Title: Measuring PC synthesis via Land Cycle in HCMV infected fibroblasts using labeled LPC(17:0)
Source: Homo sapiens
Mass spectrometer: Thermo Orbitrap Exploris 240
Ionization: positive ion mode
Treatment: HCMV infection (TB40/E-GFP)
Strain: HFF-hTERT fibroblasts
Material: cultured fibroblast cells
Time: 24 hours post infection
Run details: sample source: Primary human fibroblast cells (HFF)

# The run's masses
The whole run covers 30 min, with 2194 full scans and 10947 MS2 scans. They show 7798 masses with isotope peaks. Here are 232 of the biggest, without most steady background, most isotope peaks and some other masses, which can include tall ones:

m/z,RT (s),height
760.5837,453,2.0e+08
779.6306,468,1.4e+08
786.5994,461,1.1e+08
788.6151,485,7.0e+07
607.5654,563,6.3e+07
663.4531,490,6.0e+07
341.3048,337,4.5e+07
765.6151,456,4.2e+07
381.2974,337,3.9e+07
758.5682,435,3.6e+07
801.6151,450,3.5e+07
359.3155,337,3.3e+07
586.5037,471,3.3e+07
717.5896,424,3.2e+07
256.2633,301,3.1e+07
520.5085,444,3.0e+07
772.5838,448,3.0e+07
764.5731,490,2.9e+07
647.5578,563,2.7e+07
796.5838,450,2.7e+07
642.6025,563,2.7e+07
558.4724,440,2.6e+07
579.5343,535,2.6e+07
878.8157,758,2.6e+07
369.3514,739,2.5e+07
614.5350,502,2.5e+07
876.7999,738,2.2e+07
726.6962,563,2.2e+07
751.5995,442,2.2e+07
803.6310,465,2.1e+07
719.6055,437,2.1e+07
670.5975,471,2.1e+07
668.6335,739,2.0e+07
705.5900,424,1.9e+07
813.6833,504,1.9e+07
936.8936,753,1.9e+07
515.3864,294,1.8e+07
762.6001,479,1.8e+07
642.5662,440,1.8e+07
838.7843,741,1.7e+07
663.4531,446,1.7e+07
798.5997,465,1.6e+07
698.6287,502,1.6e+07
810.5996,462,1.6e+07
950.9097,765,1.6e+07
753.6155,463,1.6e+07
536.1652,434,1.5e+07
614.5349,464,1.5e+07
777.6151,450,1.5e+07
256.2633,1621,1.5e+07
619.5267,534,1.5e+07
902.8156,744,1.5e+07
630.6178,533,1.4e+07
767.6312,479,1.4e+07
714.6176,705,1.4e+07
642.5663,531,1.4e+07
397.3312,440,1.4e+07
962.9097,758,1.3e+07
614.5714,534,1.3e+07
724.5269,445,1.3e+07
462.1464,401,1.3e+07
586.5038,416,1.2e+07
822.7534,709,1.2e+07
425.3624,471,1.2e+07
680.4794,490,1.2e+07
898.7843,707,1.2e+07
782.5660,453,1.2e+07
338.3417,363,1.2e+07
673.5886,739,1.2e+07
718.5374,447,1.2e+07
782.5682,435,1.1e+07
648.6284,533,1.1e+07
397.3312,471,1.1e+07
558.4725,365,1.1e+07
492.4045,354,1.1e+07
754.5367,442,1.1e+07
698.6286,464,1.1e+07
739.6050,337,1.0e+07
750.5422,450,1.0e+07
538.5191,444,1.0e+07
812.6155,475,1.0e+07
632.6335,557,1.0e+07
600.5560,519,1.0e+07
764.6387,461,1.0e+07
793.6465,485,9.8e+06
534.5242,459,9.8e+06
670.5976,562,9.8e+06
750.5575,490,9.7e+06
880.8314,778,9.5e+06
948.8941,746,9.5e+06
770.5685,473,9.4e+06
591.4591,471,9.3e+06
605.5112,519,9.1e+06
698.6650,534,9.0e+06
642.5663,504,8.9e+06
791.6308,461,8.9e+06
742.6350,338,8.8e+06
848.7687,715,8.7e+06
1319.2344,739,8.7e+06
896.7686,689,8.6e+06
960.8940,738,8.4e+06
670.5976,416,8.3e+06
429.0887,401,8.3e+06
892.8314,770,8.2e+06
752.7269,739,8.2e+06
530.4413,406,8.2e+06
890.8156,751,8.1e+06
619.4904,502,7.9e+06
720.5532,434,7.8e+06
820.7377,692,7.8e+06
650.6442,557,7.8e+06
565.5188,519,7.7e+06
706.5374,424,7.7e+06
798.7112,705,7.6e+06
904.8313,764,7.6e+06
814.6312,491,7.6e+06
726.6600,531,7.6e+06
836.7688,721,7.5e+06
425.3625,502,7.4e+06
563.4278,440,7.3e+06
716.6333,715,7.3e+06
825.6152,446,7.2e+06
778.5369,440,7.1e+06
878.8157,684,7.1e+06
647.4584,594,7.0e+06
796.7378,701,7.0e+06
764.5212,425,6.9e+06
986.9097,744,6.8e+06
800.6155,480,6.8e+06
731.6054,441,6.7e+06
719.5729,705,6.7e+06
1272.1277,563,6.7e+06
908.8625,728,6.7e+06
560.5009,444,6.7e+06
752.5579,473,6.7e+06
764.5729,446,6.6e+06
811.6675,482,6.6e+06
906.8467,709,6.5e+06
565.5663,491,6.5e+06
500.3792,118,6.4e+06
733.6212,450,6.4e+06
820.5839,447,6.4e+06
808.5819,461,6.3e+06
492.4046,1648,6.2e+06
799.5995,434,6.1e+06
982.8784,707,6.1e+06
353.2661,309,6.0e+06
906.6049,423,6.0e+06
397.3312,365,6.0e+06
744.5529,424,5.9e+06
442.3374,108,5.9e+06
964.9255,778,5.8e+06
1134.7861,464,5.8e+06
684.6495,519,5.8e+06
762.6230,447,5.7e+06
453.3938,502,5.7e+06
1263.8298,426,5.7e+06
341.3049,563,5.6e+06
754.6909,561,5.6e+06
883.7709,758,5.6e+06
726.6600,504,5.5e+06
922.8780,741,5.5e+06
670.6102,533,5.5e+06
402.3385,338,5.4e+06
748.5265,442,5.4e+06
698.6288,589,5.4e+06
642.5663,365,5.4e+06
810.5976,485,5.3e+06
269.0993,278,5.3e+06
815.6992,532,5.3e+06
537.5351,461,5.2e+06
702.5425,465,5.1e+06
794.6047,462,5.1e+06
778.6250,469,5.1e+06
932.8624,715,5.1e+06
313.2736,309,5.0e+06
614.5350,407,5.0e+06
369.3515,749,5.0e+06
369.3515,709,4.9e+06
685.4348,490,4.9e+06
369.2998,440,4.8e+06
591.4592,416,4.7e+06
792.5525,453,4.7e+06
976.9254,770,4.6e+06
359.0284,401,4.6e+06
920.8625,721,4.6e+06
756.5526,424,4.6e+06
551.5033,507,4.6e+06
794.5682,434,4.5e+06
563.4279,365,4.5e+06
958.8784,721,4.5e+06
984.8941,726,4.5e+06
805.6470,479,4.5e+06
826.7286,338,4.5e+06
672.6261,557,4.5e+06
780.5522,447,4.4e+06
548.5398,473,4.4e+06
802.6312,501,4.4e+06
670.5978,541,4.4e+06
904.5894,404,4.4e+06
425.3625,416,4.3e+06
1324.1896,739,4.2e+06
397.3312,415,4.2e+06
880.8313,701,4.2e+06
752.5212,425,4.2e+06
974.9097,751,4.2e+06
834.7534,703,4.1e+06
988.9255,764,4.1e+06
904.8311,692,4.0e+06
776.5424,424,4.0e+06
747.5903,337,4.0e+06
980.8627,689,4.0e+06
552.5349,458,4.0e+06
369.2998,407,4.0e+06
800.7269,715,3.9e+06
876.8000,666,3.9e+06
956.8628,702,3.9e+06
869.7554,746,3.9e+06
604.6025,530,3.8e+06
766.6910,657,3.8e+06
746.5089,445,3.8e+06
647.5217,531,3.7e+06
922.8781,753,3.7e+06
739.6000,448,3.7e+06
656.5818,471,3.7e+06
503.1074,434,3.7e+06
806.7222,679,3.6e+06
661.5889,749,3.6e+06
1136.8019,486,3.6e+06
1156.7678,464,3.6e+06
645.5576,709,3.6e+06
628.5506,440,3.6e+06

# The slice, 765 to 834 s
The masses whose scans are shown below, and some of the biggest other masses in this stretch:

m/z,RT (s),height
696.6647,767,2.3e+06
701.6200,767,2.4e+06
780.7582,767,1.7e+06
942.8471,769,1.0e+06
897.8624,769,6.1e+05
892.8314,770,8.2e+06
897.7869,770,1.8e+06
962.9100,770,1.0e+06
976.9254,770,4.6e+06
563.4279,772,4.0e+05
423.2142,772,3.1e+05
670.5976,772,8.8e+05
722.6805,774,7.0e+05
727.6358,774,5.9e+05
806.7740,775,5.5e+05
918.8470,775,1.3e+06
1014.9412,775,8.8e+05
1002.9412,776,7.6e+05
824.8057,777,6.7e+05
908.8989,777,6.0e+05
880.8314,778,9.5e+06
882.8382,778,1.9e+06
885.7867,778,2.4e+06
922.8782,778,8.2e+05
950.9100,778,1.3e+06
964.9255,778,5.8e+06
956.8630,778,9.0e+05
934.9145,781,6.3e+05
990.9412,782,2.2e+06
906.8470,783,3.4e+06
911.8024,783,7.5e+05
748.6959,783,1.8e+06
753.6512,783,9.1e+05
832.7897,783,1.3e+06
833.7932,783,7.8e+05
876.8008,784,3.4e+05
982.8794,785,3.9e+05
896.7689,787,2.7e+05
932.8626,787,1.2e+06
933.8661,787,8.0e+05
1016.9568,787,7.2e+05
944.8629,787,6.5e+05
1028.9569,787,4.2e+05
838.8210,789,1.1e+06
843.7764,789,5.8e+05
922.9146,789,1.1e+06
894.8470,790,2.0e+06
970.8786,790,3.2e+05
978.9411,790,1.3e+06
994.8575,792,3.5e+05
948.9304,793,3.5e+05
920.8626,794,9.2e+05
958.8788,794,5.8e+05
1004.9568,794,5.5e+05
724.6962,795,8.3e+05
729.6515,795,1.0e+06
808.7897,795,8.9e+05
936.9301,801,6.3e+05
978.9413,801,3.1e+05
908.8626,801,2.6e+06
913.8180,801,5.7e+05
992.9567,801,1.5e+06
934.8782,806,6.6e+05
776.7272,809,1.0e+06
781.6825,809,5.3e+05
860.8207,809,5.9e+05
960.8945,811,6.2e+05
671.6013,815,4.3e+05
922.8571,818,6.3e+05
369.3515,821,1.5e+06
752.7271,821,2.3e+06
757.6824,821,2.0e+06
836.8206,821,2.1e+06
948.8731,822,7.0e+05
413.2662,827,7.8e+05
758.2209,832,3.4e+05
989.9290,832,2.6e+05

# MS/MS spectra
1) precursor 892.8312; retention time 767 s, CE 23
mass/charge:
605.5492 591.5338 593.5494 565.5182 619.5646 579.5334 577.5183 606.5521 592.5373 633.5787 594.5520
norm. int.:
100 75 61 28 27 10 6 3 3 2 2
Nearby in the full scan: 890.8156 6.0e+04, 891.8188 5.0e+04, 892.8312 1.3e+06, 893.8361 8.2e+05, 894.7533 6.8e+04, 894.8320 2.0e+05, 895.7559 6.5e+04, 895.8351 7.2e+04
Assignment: triacylglycerol; TG 53:1; C56H106O6; [M+NH4]+.
Assigned peaks:
- 565.5182 = C36H69O4+
- 577.5183 = C37H69O4+
- 579.5334 = C37H71O4+
- 591.5338 = C38H71O4+
- 593.5494 = C38H73O4+
- 605.5492 = C39H73O4+
- 619.5646 = C40H75O4+

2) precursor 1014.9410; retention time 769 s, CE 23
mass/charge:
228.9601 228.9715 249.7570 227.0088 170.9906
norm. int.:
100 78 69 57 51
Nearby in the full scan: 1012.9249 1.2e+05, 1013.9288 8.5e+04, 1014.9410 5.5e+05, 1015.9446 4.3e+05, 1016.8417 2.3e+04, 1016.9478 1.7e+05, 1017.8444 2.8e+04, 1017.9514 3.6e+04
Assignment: Tentative composition C65H124NO6+. Much of the strong signal is not assigned to this ion.

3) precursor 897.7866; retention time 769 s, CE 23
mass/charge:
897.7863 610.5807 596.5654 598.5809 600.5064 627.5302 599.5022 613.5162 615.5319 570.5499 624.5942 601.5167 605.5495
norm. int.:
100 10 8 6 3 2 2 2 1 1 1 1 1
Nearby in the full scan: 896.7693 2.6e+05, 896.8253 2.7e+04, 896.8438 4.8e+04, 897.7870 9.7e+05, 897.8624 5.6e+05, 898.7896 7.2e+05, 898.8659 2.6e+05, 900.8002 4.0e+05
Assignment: Comes out with scan 1, and the two masses fit one molecule, C56H106O6, as [M+NH4]+ there and [M+Na]+ here. The ion is then C56H106NaO6+.

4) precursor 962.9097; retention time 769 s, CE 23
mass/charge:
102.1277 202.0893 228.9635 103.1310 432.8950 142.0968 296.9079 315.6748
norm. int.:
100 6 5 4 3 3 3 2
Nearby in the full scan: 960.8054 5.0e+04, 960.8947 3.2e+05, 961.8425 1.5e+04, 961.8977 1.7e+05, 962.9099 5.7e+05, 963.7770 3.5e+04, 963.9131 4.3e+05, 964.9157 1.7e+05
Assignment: Tentative composition C61H120NO6+. A better scan would help confirm this. Confidence 0.81.

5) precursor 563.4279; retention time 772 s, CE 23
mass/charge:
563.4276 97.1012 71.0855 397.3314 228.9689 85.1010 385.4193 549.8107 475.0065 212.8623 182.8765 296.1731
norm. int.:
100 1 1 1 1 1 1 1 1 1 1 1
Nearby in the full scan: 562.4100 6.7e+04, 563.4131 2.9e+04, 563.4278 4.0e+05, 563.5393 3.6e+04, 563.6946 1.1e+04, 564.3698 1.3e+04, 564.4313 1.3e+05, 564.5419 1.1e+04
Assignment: Composition C32H60NaO6+; not identified further. This ion alone may not settle the call.

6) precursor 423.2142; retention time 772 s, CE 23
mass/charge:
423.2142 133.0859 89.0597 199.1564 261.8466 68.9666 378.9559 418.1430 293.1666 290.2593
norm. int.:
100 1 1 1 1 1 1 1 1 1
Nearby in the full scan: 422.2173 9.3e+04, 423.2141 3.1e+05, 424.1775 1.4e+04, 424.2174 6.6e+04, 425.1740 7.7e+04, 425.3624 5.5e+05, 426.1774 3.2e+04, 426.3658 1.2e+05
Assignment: Tentative composition C24H32NaO5+. This ion alone may not settle the call.

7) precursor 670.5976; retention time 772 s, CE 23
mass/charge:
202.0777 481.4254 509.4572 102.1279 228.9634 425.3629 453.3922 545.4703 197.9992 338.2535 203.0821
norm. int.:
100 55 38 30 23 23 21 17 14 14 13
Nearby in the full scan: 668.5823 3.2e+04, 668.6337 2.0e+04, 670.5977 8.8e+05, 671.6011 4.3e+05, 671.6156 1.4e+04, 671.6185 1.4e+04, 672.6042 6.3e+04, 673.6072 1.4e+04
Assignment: Composition C40H80NO6+; not identified further. Confidence 0.97. Class: Glycerolipids.
Assigned peaks:
- 338.2535 = C16H36NO6+
- 425.3629 = C26H49O4+
- 453.3922 = C28H53O4+
- 481.4254 = C30H57O4+
- 509.4572 = C32H61O4+

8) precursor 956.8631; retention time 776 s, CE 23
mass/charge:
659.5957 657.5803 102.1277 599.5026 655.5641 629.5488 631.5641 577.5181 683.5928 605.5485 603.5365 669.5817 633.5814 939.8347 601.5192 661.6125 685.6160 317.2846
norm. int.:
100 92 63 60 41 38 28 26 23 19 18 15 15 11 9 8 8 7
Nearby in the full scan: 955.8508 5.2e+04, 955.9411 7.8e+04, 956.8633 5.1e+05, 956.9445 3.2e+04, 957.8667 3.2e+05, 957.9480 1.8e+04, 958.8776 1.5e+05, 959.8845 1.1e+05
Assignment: Composition C61H114NO6+; not identified further. Confidence 0.99. Class: Glycerolipids.
Assigned peaks:
- 317.2846 = C22H37O+
- 577.5181 = C37H69O4+
- 599.5026 = C39H67O4+
- 601.5192 = C39H69O4+
- 605.5485 = C39H73O4+
- 629.5488 = C41H73O4+
- 631.5641 = C41H75O4+
- 633.5814 = C41H77O4+
- 655.5641 = C43H75O4+
- 657.5803 = C43H77O4+
- 659.5957 = C43H79O4+
- 661.6125 = C43H81O4+
- 669.5817 = C44H77O4+
- 939.8347 = C61H111O6+

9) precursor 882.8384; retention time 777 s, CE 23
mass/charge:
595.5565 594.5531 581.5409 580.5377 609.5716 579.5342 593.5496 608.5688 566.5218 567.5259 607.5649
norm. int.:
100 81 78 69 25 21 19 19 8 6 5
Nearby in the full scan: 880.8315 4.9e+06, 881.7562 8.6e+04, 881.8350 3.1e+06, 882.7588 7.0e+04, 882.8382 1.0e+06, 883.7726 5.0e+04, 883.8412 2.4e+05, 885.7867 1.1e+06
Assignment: Tentative composition C55H110NO6+. The selected precursor is its M+2 isotope peak.

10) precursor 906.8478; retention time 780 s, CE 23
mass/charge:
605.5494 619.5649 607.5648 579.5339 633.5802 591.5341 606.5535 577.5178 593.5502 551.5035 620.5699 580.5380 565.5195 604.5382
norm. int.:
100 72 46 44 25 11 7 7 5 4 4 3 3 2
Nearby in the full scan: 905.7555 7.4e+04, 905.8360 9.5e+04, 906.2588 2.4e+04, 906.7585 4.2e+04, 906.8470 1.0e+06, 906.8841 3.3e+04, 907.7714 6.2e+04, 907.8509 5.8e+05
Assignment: triacylglycerol; TG 54:1; C57H108O6; [M+NH4]+.
Assigned peaks:
- 551.5035 = C35H67O4+
- 577.5178 = C37H69O4+
- 579.5339 = C37H71O4+
- 591.5341 = C38H71O4+
- 593.5502 = C38H73O4+
- 605.5494 = C39H73O4+
- 607.5648 = C39H75O4+
- 619.5649 = C40H75O4+
- 633.5802 = C41H77O4+

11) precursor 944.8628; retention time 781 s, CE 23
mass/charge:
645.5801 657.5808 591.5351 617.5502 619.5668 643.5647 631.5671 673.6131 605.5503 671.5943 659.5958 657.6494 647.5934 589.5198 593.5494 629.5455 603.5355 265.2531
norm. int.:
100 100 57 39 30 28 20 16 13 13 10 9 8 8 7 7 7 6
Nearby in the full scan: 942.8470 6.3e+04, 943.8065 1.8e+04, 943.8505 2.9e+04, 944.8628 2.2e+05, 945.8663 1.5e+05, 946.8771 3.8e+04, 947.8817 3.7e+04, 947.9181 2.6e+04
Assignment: Level 3: TG 57:3 | C60H110O6 | [M+NH4]+.
Assigned peaks:
- 265.2531 = C18H33O+
- 589.5198 = C38H69O4+
- 591.5351 = C38H71O4+
- 593.5494 = C38H73O4+
- 603.5355 = C39H71O4+
- 605.5503 = C39H73O4+
- 617.5502 = C40H73O4+
- 619.5668 = C40H75O4+
- 631.5671 = C41H75O4+
- 643.5647 = C42H75O4+
- 645.5801 = C42H77O4+
- 657.5808 = C43H77O4+
- 659.5958 = C43H79O4+
- 673.6131 = C44H81O4+

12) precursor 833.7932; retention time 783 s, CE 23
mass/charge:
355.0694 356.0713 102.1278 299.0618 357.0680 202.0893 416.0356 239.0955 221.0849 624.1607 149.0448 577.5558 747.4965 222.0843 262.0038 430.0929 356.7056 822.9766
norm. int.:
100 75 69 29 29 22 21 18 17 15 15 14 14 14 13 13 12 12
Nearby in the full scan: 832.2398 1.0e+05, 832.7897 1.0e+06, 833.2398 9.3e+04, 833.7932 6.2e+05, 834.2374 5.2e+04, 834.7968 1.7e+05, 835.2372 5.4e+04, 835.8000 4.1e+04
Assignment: Reads as siloxane background ion. Confidence 0.95.

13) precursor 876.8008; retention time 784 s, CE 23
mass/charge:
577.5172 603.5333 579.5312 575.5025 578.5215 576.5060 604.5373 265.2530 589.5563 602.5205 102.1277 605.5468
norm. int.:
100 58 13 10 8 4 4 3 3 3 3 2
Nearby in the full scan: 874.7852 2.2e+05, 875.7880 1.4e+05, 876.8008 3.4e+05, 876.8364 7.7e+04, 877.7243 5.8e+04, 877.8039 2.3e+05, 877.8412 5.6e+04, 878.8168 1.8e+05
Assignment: Lipid: TG 52:2 (C55H102O6, [M+NH4]+).
Assigned peaks:
- 575.5025 = C37H67O4+
- 577.5172 = C37H69O4+
- 603.5333 = C39H71O4+

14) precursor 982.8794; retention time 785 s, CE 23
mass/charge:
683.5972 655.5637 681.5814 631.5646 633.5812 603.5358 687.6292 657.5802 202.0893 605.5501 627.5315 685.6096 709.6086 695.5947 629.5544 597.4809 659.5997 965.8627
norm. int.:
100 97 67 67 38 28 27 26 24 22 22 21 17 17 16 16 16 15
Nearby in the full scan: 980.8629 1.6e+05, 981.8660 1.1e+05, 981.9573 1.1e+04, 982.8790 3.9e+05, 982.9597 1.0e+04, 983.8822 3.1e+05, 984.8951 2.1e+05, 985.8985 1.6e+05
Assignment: [M+NH4]+ of TG 60:5, C63H112O6 (rule-based lipid annotation). Only the total of carbons and double bonds is known.
Assigned peaks:
- 603.5358 = C39H71O4+
- 605.5501 = C39H73O4+
- 631.5646 = C41H75O4+
- 633.5812 = C41H77O4+
- 655.5637 = C43H75O4+
- 657.5802 = C43H77O4+
- 681.5814 = C45H77O4+
- 683.5972 = C45H79O4+
- 687.6292 = C45H83O4+

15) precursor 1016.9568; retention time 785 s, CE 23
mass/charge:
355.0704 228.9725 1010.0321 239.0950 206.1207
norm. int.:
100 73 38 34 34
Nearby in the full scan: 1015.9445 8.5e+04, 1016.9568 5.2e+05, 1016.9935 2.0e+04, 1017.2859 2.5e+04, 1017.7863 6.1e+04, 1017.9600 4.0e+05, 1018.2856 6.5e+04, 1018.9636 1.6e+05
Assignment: Tentative composition C65H126NO6+. Much of the strong signal is not assigned to this ion.

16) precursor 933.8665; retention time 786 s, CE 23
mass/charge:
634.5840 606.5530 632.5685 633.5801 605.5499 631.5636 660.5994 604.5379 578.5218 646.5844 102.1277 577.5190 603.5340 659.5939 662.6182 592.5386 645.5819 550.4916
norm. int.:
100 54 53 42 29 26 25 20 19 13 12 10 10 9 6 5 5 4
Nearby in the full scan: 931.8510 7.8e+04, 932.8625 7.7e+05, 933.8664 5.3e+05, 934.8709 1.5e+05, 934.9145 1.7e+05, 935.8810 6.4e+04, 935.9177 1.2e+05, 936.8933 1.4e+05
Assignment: Composition C59H114NO6+; not identified further. The selected precursor is its M+1 isotope peak.

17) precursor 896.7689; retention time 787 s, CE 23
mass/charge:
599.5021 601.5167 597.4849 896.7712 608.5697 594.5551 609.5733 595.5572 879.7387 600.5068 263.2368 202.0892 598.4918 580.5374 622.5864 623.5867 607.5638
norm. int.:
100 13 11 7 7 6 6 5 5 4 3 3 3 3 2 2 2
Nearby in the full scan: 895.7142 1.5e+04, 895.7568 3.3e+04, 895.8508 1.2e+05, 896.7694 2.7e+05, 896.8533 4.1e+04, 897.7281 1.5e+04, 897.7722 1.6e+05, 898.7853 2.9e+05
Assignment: triacylglycerol; TG 54:6; C57H98O6; [M+NH4]+.
Assigned peaks:
- 599.5021 = C39H67O4+
- 896.7712 = C57H102NO6+ (precursor)

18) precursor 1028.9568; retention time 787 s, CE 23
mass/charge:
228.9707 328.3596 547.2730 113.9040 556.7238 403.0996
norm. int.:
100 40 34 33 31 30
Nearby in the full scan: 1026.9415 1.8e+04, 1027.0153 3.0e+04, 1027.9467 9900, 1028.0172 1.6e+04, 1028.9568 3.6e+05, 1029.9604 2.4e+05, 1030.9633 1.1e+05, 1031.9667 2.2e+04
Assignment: Tentative composition C66H126NO6+. Much of the strong signal is not assigned to this ion.

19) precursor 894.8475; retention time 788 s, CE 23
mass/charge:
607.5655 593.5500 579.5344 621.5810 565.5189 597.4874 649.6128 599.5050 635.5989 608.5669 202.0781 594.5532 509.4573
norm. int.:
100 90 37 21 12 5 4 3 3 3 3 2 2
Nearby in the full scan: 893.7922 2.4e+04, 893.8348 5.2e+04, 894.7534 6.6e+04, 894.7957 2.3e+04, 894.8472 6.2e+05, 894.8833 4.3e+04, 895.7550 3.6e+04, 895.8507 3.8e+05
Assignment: Lipid: TG 53:0 (C56H108O6, [M+NH4]+).
Assigned peaks:
- 565.5189 = C36H69O4+
- 579.5344 = C37H71O4+
- 593.5500 = C38H73O4+
- 607.5655 = C39H75O4+
- 621.5810 = C40H77O4+

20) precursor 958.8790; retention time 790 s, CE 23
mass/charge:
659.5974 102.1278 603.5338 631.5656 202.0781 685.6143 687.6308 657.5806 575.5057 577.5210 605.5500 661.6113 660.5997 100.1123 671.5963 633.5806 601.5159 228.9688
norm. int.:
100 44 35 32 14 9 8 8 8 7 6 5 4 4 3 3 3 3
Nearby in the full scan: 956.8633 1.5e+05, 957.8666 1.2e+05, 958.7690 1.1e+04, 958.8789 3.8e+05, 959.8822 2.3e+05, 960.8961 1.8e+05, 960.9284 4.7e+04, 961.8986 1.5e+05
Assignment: Composition C61H116NO6+; not identified further. Confidence 0.99. Class: Glycerolipids.
Assigned peaks:
- 202.0781 = C16H10+•
- 603.5338 = C39H71O4+
- 605.5500 = C39H73O4+
- 631.5656 = C41H75O4+
- 657.5806 = C43H77O4+
- 659.5974 = C43H79O4+
- 661.6113 = C43H81O4+
- 685.6143 = C45H81O4+

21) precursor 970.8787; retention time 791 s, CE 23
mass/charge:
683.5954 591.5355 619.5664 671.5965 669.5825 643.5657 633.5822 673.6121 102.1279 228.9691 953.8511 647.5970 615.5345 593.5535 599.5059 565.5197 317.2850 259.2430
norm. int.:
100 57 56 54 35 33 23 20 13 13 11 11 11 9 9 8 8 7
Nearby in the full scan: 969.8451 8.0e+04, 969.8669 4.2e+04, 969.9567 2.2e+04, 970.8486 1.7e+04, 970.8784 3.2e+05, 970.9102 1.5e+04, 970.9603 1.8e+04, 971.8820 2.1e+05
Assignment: Composition C62H116NO6+; not identified further. Confidence 0.98. Class: Glycerolipids.
Assigned peaks:
- 565.5197 = C36H69O4+
- 591.5355 = C38H71O4+
- 615.5345 = C40H71O4+
- 619.5664 = C40H75O4+
- 633.5822 = C41H77O4+
- 643.5657 = C42H75O4+
- 647.5970 = C42H79O4+
- 669.5825 = C44H77O4+
- 671.5965 = C44H79O4+
- 673.6121 = C44H81O4+
- 683.5954 = C45H79O4+
- 953.8511 = C62H113O6+

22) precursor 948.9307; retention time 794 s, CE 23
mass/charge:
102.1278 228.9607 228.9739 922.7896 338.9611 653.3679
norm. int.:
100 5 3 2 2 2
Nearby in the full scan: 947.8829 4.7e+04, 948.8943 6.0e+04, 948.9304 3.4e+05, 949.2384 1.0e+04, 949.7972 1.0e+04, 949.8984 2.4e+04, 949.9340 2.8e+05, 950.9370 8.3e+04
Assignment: Tentative composition C61H122NO5+. Confidence 0.52.

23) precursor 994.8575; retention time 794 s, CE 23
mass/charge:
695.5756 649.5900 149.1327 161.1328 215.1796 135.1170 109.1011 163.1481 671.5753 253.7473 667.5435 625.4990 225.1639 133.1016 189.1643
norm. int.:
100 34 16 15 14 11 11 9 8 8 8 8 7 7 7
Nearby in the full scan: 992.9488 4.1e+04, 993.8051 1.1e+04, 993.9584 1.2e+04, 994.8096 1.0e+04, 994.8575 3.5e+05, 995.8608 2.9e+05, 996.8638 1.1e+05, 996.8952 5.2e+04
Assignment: No annotation.

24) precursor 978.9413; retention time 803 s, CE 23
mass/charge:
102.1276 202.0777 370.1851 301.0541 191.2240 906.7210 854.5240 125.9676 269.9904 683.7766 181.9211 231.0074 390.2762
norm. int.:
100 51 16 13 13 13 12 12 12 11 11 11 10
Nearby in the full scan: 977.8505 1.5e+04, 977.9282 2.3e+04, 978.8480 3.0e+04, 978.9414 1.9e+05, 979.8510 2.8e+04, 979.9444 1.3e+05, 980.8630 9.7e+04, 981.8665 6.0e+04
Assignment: Tentative composition C62H124NO6+.

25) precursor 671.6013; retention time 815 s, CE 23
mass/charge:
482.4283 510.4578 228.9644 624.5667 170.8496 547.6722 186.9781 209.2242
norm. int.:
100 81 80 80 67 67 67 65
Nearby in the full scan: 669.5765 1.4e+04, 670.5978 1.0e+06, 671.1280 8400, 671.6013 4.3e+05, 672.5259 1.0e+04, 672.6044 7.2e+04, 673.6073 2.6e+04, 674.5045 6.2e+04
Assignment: Composition C40H80NO6+; not identified further. The selected precursor is its M+1 isotope peak.

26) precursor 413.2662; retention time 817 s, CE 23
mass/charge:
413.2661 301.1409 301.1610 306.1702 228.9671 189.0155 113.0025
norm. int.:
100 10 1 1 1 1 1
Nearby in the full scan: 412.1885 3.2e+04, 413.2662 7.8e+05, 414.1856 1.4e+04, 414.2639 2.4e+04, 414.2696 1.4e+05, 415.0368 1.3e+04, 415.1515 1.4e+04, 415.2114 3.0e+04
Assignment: Tentatively Dioctyl Phthalate, CCCCCCCCOC(=O)c1ccccc1C(=O)OCCCCCCCC or a related isomer (C24H38O4, [M+Na]+). Confidence 0.61. Class: Benzene and substituted derivatives.
Assigned peaks:
- 189.0155 = C8H6NaO4+
- 301.1409 = C16H22NaO4+
- 413.2661 = C24H38NaO4+ (precursor)

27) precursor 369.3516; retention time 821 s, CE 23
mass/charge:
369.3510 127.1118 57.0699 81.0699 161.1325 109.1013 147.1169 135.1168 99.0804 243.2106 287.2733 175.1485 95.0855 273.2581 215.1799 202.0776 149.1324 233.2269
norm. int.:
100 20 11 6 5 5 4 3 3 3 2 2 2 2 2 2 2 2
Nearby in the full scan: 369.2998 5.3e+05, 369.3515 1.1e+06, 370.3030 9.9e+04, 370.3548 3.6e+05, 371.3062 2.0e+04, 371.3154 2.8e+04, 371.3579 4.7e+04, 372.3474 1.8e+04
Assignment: Composition C27H45+; not identified further. Confidence 1.00.
Assigned peaks:
- 57.0699 = C4H9+
- 81.0699 = C6H9+
- 95.0855 = C7H11+
- 109.1013 = C8H13+
- 135.1168 = C10H15+
- 147.1169 = C11H15+
- 149.1324 = C11H17+
- 161.1325 = C12H17+
- 175.1485 = C13H19+
- 215.1799 = C16H23+
- 233.2269 = C17H29+
- 243.2106 = C18H27+
- 273.2581 = C20H33+
- 287.2733 = C21H35+
- 369.3510 = C27H45+ (precursor)

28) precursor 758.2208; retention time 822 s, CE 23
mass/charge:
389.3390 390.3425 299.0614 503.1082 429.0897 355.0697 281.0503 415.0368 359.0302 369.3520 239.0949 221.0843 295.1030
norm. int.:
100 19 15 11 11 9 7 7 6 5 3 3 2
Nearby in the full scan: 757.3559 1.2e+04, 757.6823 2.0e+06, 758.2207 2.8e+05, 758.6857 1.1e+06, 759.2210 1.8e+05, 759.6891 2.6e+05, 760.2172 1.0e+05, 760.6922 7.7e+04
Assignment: Reads as siloxane background ion. Confidence 0.95. The spectrum may be mixed.

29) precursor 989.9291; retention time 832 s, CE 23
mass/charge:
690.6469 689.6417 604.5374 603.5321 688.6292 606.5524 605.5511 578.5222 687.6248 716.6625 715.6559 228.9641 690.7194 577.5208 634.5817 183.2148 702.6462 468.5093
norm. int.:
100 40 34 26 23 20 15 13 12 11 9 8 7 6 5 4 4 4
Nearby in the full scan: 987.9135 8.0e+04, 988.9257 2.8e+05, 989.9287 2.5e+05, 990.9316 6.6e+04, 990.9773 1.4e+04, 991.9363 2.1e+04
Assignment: Composition C63H122NO6+; not identified further. The selected precursor is its M+1 isotope peak.

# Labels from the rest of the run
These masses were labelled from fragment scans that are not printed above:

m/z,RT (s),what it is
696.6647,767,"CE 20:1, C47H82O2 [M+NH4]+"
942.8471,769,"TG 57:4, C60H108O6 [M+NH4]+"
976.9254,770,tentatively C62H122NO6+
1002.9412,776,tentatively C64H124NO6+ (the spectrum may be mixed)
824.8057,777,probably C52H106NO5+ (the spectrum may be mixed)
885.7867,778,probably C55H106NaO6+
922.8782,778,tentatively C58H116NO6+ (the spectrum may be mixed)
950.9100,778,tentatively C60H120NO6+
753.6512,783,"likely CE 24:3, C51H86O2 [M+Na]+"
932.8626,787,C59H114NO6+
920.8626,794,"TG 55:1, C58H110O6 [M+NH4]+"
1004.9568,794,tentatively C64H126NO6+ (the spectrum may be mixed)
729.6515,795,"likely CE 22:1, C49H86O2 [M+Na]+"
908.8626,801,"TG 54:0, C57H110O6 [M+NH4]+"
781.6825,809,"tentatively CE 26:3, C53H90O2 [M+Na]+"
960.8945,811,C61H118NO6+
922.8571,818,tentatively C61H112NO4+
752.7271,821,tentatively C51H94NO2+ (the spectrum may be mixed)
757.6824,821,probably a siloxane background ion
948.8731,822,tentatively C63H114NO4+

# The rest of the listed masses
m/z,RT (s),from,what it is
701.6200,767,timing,probably [M+Na]+ of the molecule that gives 696.6647 (CE 20:1)
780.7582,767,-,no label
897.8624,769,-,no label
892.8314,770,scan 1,"TG 53:1, C56H106O6 [M+NH4]+"
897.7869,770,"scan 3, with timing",probably [M+Na]+ of the molecule that gives 892.8314 (TG 53:1)
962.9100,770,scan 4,tentatively C61H120NO6+
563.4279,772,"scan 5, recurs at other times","probably C32H60NaO6+ (perhaps background, or a peak's tail)"
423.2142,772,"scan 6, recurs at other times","tentatively C24H32NaO5+ (perhaps background, or a peak's tail)"
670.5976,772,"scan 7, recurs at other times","C40H80NO6+ (perhaps background, or a peak's tail)"
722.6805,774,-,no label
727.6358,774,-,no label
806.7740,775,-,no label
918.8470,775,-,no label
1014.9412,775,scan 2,tentatively C65H124NO6+ (the spectrum may be mixed)
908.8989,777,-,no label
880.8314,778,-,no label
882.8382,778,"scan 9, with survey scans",probably an isotope peak of 880.8314
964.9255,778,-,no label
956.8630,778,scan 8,C61H114NO6+
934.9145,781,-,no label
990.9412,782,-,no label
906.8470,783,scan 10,"TG 54:1, C57H108O6 [M+NH4]+"
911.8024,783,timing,probably [M+Na]+ of the molecule that gives 906.8470 (TG 54:1)
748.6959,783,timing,probably [M+NH4]+ of the molecule that gives 753.6512 (likely CE 24:3)
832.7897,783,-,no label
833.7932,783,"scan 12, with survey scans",probably an isotope peak of 832.7897
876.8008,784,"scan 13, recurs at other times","TG 52:2, C55H102O6 [M+NH4]+ (perhaps background, or a peak's tail)"
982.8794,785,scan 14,"TG 60:5, C63H112O6 [M+NH4]+"
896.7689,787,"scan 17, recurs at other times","TG 54:6, C57H98O6 [M+NH4]+ (perhaps background, or a peak's tail)"
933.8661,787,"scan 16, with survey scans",probably an isotope peak of 932.8626
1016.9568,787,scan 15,tentatively C65H126NO6+ (the spectrum may be mixed)
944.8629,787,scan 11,"TG 57:3, C60H110O6 [M+NH4]+"
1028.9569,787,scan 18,tentatively C66H126NO6+ (the spectrum may be mixed)
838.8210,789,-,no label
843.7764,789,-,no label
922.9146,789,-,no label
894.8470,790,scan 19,"TG 53:0, C56H108O6 [M+NH4]+"
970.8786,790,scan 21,C62H116NO6+
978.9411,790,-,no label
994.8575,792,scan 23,no label
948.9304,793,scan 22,tentatively C61H122NO5+
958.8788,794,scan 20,C61H116NO6+
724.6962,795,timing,probably [M+NH4]+ of the molecule that gives 729.6515 (likely CE 22:1)
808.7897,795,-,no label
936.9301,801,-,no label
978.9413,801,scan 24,tentatively C62H124NO6+
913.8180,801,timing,probably [M+Na]+ of the molecule that gives 908.8626 (TG 54:0)
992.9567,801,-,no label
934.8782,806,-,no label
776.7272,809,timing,probably [M+NH4]+ of the molecule that gives 781.6825 (tentatively CE 26:3)
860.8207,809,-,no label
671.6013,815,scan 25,perhaps an isotope peak of C40H80NO6+
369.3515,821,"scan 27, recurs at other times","C27H45+ (perhaps background, or a peak's tail)"
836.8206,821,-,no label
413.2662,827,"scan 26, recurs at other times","tentatively Dioctyl Phthalate or an isomer, C24H38O4 [M+Na]+, usually a lab contaminant (perhaps background, or a peak's tail)"
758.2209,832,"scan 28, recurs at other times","probably a siloxane background ion (perhaps background, or a peak's tail)"
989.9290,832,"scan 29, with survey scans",probably an isotope peak of 988.9258

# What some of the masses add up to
- At 767 s, 2 masses probably come from one molecule, CE 20:1 (C47H82O2): 696.6647 [M+NH4]+ and 701.6200 [M+Na]+.
- At 770 s, 2 masses probably come from one molecule, TG 53:1 (C56H106O6): 892.8314 [M+NH4]+ and 897.7869 [M+Na]+.
- At 783 s, 2 masses probably come from one molecule, TG 54:1 (C57H108O6): 906.8470 [M+NH4]+ and 911.8024 [M+Na]+.
- At 783 s, 2 masses probably come from one molecule, likely CE 24:3 (C51H86O2): 753.6512 [M+Na]+ and 748.6959 [M+NH4]+.
- At 795 s, 2 masses probably come from one molecule, likely CE 22:1 (C49H86O2): 729.6515 [M+Na]+ and 724.6962 [M+NH4]+.
- At 801 s, 2 masses probably come from one molecule, TG 54:0 (C57H110O6): 908.8626 [M+NH4]+ and 913.8180 [M+Na]+.
- At 809 s, 2 masses probably come from one molecule, tentatively CE 26:3 (C53H90O2): 781.6825 [M+Na]+ and 776.7272 [M+NH4]+.